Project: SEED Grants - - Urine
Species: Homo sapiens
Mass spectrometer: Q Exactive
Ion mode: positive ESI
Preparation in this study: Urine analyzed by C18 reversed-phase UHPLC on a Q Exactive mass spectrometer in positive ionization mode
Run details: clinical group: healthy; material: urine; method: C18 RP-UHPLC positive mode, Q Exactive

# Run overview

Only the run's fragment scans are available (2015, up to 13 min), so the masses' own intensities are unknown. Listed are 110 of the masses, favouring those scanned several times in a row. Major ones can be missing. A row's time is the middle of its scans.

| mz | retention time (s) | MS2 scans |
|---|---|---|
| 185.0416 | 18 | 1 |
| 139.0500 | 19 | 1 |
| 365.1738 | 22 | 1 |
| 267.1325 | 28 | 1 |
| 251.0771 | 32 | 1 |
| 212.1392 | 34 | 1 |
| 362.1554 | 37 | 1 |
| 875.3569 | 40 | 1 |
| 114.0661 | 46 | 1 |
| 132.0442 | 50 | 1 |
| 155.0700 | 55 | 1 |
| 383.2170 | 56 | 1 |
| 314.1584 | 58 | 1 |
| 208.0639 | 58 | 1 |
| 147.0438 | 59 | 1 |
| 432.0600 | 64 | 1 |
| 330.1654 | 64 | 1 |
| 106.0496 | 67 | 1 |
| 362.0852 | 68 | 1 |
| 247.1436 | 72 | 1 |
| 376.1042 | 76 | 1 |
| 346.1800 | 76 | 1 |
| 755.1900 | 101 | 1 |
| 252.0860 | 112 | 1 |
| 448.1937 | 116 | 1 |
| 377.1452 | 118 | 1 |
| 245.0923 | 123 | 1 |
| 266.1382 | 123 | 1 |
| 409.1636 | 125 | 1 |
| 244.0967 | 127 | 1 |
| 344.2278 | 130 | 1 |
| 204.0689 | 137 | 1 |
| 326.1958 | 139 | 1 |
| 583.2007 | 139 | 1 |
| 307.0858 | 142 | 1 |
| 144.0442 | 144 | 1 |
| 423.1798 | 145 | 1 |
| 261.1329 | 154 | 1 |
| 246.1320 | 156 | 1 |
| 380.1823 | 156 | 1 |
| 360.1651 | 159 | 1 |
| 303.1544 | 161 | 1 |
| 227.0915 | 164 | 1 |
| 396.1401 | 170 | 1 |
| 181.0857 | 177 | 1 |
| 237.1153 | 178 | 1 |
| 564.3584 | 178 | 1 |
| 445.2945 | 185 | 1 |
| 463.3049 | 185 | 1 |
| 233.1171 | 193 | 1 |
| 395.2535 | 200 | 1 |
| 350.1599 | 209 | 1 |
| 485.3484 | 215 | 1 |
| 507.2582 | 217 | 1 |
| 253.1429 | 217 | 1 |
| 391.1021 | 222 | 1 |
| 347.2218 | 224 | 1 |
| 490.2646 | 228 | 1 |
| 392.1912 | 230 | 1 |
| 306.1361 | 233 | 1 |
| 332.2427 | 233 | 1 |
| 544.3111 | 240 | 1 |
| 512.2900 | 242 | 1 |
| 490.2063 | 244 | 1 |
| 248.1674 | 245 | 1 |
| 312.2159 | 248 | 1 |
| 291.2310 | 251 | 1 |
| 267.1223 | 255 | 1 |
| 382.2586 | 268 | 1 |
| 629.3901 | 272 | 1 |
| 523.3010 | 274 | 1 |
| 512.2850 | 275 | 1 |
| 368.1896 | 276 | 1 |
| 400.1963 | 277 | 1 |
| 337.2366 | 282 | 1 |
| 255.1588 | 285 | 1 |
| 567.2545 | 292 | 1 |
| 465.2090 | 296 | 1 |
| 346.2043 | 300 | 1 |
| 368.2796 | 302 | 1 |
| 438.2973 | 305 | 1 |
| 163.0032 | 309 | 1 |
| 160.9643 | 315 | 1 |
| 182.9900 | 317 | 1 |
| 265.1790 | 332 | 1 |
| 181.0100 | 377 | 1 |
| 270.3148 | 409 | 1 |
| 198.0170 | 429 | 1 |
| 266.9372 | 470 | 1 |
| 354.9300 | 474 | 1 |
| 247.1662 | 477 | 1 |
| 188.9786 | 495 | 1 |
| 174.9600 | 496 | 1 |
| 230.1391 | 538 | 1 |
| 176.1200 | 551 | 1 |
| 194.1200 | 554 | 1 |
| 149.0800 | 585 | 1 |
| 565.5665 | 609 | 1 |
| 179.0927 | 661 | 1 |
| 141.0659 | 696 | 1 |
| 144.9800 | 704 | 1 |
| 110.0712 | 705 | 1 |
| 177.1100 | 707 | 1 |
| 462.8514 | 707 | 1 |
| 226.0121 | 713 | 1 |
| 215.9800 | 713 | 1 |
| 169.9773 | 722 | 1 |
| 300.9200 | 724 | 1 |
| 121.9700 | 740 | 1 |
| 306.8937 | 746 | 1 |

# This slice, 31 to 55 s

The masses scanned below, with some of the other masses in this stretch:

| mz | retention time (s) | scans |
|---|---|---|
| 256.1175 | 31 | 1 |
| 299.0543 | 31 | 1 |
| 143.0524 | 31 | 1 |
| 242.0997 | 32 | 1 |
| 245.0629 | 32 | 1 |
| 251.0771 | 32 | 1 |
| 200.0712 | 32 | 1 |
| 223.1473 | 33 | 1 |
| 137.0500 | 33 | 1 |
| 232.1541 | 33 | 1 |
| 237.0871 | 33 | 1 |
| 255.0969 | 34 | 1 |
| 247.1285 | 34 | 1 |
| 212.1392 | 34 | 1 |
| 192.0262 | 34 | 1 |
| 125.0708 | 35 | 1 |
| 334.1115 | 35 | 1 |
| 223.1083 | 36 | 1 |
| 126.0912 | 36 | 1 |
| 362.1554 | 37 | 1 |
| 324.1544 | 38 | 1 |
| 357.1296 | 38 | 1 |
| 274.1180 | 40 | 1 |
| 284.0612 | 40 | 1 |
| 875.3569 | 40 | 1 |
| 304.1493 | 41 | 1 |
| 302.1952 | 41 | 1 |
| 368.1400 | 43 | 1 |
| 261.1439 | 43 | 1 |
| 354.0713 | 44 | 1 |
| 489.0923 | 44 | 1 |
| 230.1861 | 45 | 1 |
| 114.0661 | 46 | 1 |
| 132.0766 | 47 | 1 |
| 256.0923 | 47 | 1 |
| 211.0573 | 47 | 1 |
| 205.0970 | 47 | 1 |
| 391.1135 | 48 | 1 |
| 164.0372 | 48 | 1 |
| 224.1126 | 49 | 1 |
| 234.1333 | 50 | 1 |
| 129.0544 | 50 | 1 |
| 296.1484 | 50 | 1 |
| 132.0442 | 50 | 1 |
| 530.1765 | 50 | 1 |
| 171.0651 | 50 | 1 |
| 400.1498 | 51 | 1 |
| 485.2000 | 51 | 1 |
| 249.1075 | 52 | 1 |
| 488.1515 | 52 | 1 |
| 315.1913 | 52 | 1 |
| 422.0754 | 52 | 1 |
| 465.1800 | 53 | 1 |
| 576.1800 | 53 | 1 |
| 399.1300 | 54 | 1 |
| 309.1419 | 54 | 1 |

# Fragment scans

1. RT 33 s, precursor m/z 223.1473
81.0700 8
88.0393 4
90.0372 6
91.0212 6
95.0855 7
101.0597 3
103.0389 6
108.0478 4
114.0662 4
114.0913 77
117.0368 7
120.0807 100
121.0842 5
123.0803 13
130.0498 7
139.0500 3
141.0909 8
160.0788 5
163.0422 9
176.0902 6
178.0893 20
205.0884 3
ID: Mass differences fit C2H7N to 178.0893. Small ions: 95.0855 C7H11+, 81.0700 C6H9+. Candidate ion formulas, none certain: C9H23N2O2S+, score 0.17. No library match.

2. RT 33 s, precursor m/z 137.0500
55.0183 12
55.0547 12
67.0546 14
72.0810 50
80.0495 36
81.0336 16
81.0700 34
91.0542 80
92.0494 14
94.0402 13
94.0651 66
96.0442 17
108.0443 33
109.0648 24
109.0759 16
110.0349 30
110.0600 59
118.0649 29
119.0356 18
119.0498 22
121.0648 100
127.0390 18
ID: Small ions: 72.0810 C4H10N+, 55.0547 C4H7+. Formula: undetermined. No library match.

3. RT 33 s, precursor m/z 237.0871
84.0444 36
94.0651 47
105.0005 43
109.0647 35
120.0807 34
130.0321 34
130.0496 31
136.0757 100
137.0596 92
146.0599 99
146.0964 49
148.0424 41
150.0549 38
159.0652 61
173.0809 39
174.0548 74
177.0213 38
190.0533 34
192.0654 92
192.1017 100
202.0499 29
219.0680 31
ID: [M+H]+ of C11H12N2O4; a weak lead is Formylkynurenine, NC(CC(=O)c1ccccc1NC=O)C(=O)O or something close to it.
Chance of each structure for C11H12N2O4 [M+H]+:
  Formylkynurenine, NC(CC(=O)c1ccccc1NC=O)C(=O)O, p=33%
  something else, p=67%
Fragment ions:
  84.0444 C4H6NO+
  94.0651 C6H8N+
  109.0647 C7H9O+
  120.0807 C8H10N+
  130.0496 C5H8NO3+
  136.0757 C8H10NO+
  137.0596 C8H9O2+
  146.0599 C9H8NO+ (loss of C2H5NO3)
  146.0964 C10H12N+ (loss of CHNO4)
  150.0549 C8H8NO2+ (loss of C3H5NO2)
  159.0652 C7H11O4+ (loss of C4H2N2)
  174.0548 C10H8NO2+ (loss of CH5NO2)
  192.0654 C10H10NO3+ (loss of CH3NO)
  202.0499 C11H8NO3+ (loss of H2O + NH3)

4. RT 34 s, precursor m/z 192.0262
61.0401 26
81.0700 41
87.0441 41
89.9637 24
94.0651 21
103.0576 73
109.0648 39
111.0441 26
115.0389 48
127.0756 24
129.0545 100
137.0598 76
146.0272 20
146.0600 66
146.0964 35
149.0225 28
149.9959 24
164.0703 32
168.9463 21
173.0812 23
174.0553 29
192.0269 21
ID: Ion formula C7H7NNaO4+; adduct and structure open. Another ion of the same compound would help confirm this. Much of the strong signal is not assigned to this ion.

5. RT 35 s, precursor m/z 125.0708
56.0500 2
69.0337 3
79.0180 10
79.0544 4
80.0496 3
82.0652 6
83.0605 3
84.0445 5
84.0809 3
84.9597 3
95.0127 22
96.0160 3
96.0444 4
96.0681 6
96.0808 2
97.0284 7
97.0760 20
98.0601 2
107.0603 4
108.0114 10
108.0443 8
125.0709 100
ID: Ion C6H9N2O+, likely [M+H]+ of C6H8N2O; structure open.
Fragment ions:
  56.0500 C3H6N+ (loss of C3H3NO)
  69.0337 C4H5O+ (loss of C2H4N2)
  79.0180 C5H3O+ (loss of CH6N2)
  80.0496 C5H6N+ (loss of CH3NO)
  82.0652 C5H8N+ (loss of HNCO)
  83.0605 C4H7N2+ (loss of C2H2O)
  84.0445 C4H6NO+ (loss of C2H3N)
  96.0444 C5H6NO+ (loss of CH3N)
  97.0760 C5H9N2+ (loss of CO)
  98.0601 C5H8NO+ (loss of HCN)
  107.0603 C6H7N2+ (loss of H2O)
  108.0443 C6H6NO+ (loss of NH3)
  125.0709 precursor

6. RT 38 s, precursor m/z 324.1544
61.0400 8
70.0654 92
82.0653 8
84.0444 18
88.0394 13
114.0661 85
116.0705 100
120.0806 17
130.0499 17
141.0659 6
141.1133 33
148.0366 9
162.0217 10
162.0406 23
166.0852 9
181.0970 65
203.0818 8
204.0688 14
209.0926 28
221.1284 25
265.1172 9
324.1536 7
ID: Small ions: 141.1133 C6H13N4+, 141.0659 C6H9N2O2+, 130.0499 C5H8NO3+, 120.0806 C8H10N+, 116.0705 C5H10NO2+, 114.0661 C4H8N3O+, 88.0394 C3H6NO2+, 84.0444 C4H6NO+, 82.0653 C5H8N+, 70.0654 C4H8N+. Commonly read as 120.0806 (phenylalanine immonium), 84.0444 (glutamate or glutamine fragment), 70.0654 (proline immonium), though other structures fit. Candidate ion formulas, none certain: C15H22N3O5+, score 0.21. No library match.

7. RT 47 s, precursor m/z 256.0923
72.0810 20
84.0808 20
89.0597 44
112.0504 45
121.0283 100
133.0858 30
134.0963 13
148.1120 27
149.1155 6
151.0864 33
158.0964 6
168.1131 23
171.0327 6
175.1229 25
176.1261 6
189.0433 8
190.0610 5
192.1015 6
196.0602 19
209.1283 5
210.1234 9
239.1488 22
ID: Small ions: 168.1131 C8H14N3O+, 151.0864 C8H11N2O+, 133.0858 C6H13O3+, 112.0504 C4H6N3O+, 89.0597 C4H9O2+, 84.0808 C5H10N+, 72.0810 C4H10N+. Commonly read as 133.0858 (polyethylene glycol unit), 89.0597 (polyethylene glycol unit), 84.0808 (lysine or pipecolate immonium), though other structures fit. Candidate ion formulas, none certain: C10H14N3O5+, score 0.47. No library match.

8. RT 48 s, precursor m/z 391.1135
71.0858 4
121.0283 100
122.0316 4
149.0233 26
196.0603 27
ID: Ion formula C18H19N2O8+; adduct and structure open.
Fragment ions:
  121.0283 C7H5O2+
  149.0233 C8H5O3+
  196.0603 C9H10NO4+

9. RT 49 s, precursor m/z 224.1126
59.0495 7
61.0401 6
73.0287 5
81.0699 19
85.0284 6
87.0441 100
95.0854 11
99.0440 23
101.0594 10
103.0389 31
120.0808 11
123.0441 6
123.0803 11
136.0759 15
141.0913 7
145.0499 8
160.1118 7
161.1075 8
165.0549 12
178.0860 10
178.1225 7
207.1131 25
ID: Best ion formula, uncertain: C8H18NO6+.
Fragment ions:
  59.0495 C3H7O+
  73.0287 C3H5O2+
  81.0699 C6H9+
  85.0284 C4H5O2+
  87.0441 C4H7O2+
  95.0854 C7H11+
  99.0440 C5H7O2+
  101.0594 C5H9O2+
  103.0389 C4H7O3+
  123.0441 C7H7O2+
  145.0499 C6H9O4+

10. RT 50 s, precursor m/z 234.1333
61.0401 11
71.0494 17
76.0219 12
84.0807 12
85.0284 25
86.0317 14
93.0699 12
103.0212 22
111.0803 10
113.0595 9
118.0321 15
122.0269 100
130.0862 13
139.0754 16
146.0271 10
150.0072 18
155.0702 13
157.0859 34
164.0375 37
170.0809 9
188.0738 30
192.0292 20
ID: Ion formula C10H20NO5+; adduct and structure open. A better scan would help confirm this. Much of the strong signal is not assigned to this ion.

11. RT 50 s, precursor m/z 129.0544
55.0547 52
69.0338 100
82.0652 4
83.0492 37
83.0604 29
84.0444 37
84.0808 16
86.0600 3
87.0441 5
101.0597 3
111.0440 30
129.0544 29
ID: Mass differences fit H2O to 111.0440, CH2O2 to 83.0492, C2H4O2 to 69.0338, C2H2O3 to 55.0547. Small ions: 111.0440 C6H7O2+, 84.0444 C4H6NO+, 83.0604 C4H7N2+, 83.0492 C5H7O+, 69.0338 C4H5O+, 55.0547 C4H7+. Commonly read as 84.0444 (glutamate or glutamine fragment), though other structures fit. Formula: undetermined. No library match.

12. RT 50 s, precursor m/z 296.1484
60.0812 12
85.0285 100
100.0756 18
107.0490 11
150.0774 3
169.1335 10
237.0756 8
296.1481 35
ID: Ion C15H22NO5+, likely [M+H]+ of C15H21NO5; structure open.
Chance of each structure for C15H21NO5 [M+H]+:
  4-hydroxyphenylacetoylcarnitine, C[N+](C)(C)CC(CC(=O)[O-])OC(=O)Cc1ccc(O)cc1, p=26%
  something else, p=74%
Fragment ions:
  60.0812 C3H10N+
  85.0285 C4H5O2+
  100.0756 C5H10NO+
  107.0490 C7H7O+
  237.0756 C12H13O5+ (loss of C3H9N)
  296.1481 precursor

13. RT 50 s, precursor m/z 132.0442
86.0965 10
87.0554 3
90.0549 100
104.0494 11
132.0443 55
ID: Best ion formula, uncertain: C8H6NO+. Another ion of the same compound would help confirm this.

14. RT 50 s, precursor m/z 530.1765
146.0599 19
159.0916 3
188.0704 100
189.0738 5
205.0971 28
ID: Candidate ion formulas, none certain: C25H28N3O10+, score 0.09. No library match.

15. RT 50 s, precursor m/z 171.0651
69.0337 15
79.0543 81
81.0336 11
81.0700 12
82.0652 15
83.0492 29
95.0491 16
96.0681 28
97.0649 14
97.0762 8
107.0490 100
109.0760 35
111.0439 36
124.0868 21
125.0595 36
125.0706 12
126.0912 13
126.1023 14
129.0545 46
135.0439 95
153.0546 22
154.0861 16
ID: Ion formula C8H11O4+; adduct and structure open.
Fragment ions:
  69.0337 C4H5O+
  79.0543 C6H7+ (loss of C2H4O4)
  81.0336 C5H5O+ (loss of C3H6O3)
  81.0700 C6H9+ (loss of C2H2O4)
  83.0492 C5H7O+ (loss of C3H4O3)
  95.0491 C6H7O+ (loss of C2H4O3)
  97.0649 C6H9O+ (loss of C2H2O3)
  107.0490 C7H7O+ (loss of CH2O2 + H2O)
  111.0439 C6H7O2+ (loss of C2H4O2)
  125.0595 C7H9O2+ (loss of CH2O2)
  129.0545 C6H9O3+ (loss of C2H2O)
  135.0439 C8H7O2+ (loss of 2 H2O)
  153.0546 C8H9O3+ (loss of H2O)

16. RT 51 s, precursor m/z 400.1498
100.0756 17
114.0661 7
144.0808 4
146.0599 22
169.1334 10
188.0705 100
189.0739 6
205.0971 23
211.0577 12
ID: Candidate ion formulas, none certain: C20H22N3O6+, score 0.89. Top candidate: [M+H]+ of C20H21N3O6. Assuming C20H22N3O6+: peaks explained: 205.0971 C11H13N2O2+, 188.0705 C11H10NO2+, 146.0599 C9H8NO+, 114.0661 C4H8N3O+, 100.0756 C5H10NO+. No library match.

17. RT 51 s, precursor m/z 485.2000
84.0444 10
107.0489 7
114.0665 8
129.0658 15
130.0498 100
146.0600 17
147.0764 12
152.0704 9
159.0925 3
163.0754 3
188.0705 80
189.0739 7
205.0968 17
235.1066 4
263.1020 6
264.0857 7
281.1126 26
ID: Ion C24H29N4O7+, likely [M+H]+ of C24H28N4O7; structure open. Likely class: Carboxylic acids and derivatives.
Fragment ions:
  84.0444 C4H6NO+
  107.0489 C7H7O+
  114.0665 C4H8N3O+
  129.0658 C5H9N2O2+
  130.0498 C5H8NO3+
  146.0600 C9H8NO+
  147.0764 C5H11N2O3+
  152.0704 C8H10NO2+
  188.0705 C11H10NO2+
  205.0968 C11H13N2O2+
  263.1020 C13H15N2O4+
  264.0857 C13H14NO5+
  281.1126 C13H17N2O5+

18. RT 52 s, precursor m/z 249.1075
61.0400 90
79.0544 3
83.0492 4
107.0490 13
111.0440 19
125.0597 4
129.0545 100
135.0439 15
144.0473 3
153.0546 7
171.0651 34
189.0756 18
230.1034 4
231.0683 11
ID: Ion C9H17N2O6+, likely [M+H]+ of C9H16N2O6; structure open.
Fragment ions:
  83.0492 C5H7O+
  107.0490 C7H7O+
  111.0440 C6H7O2+
  129.0545 C6H9O3+
  135.0439 C8H7O2+
  153.0546 C8H9O3+
  171.0651 C8H11O4+ (loss of CH6N2O2)
  189.0756 C8H13O5+ (loss of CH4N2O)

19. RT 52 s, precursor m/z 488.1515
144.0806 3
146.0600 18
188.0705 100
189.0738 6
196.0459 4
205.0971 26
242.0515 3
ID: Formula: undetermined. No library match.

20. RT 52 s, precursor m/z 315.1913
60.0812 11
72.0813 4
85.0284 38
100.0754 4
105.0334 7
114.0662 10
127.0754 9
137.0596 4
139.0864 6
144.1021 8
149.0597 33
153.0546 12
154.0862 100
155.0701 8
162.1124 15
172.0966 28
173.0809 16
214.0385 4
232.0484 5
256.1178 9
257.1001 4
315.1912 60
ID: Best ion formula, uncertain: C15H27N2O5+. A better scan would help confirm this.
Fragment ions:
  60.0812 C3H10N+
  72.0813 C4H10N+
  85.0284 C4H5O2+
  100.0754 C5H10NO+
  105.0334 C7H5O+
  127.0754 C7H11O2+
  139.0864 C7H11N2O+
  144.1021 C7H14NO2+
  149.0597 C9H9O2+
  153.0546 C8H9O3+
  154.0862 C8H12NO2+
  155.0701 C8H11O3+
  162.1124 C7H16NO3+
  172.0966 C8H14NO3+
  173.0809 C8H13O4+
  256.1178 C12H18NO5+ (loss of C3H9N)
  315.1912 precursor

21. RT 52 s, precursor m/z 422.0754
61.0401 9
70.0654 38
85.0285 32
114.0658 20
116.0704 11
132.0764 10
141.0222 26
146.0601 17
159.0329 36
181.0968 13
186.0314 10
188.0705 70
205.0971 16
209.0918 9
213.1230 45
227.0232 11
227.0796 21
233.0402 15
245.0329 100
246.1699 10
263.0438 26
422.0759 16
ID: Small ions: 116.0704 C5H10NO2+, 114.0658 C4H8N3O+, 85.0285 C4H5O2+, 70.0654 C4H8N+. Commonly read as 70.0654 (proline immonium), though other structures fit. Formula: undetermined. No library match.

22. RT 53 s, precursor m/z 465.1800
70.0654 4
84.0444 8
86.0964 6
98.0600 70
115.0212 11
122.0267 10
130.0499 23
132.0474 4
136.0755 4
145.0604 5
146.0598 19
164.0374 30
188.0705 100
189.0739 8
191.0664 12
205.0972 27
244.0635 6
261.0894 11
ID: Small ions: 145.0604 C5H9N2O3+, 130.0499 C5H8NO3+, 98.0600 C5H8NO+, 86.0964 C5H12N+, 84.0444 C4H6NO+. Candidate ion formulas, none certain: C21H29N4O6S+, score 0.30. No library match.

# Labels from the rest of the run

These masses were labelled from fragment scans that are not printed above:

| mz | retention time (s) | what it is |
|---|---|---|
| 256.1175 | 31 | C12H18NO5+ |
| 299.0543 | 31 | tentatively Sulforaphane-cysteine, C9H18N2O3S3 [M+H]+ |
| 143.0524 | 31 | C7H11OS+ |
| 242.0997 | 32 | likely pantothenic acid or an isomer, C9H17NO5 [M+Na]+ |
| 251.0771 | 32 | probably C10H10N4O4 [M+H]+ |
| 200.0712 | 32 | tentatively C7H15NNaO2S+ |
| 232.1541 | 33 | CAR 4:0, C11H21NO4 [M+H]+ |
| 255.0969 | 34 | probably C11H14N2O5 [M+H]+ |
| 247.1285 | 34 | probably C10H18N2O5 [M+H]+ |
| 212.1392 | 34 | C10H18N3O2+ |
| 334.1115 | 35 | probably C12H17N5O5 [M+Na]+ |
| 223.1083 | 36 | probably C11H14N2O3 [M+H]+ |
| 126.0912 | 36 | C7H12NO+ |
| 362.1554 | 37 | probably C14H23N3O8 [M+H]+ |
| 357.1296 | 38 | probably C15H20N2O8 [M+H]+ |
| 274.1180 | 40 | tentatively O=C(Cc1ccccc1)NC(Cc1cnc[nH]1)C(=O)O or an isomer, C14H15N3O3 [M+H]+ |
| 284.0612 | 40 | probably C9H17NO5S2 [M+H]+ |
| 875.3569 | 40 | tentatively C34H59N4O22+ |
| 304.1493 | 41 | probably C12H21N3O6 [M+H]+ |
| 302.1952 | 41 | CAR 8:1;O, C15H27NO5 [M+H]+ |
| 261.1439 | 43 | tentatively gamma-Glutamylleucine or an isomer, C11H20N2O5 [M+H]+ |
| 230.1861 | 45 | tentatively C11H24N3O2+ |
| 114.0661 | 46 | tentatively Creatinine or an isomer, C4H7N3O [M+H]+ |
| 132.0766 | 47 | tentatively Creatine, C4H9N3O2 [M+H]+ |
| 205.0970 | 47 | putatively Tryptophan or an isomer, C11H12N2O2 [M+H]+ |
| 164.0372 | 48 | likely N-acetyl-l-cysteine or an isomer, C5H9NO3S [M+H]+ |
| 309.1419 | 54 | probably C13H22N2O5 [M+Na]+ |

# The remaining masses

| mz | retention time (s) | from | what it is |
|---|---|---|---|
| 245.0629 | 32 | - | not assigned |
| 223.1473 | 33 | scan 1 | not assigned |
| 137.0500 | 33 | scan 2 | not assigned |
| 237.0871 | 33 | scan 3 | tentatively Formylkynurenine or an isomer, C11H12N2O4 [M+H]+ |
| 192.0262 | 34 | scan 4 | probably C7H7NNaO4+ (the spectrum may be mixed) |
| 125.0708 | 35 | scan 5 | probably C6H8N2O [M+H]+ |
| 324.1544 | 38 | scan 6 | not assigned |
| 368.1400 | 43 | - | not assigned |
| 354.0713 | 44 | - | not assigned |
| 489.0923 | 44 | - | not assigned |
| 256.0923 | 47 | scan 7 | not assigned |
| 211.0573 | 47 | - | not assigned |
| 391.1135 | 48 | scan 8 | C18H19N2O8+ |
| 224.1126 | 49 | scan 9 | tentatively C8H18NO6+ |
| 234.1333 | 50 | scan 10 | probably C10H20NO5+ (the spectrum may be mixed) |
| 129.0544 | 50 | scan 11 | not assigned |
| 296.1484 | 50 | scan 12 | probably C15H21NO5 [M+H]+ |
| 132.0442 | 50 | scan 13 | tentatively C8H6NO+ |
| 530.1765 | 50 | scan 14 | not assigned |
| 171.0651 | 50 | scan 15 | C8H11O4+ |
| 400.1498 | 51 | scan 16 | not assigned |
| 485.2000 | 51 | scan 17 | probably C24H28N4O7 [M+H]+ |
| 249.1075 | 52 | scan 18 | probably C9H16N2O6 [M+H]+ |
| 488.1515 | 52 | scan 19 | not assigned |
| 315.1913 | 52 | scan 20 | tentatively C15H27N2O5+ |
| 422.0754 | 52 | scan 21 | not assigned |
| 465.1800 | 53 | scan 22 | not assigned |
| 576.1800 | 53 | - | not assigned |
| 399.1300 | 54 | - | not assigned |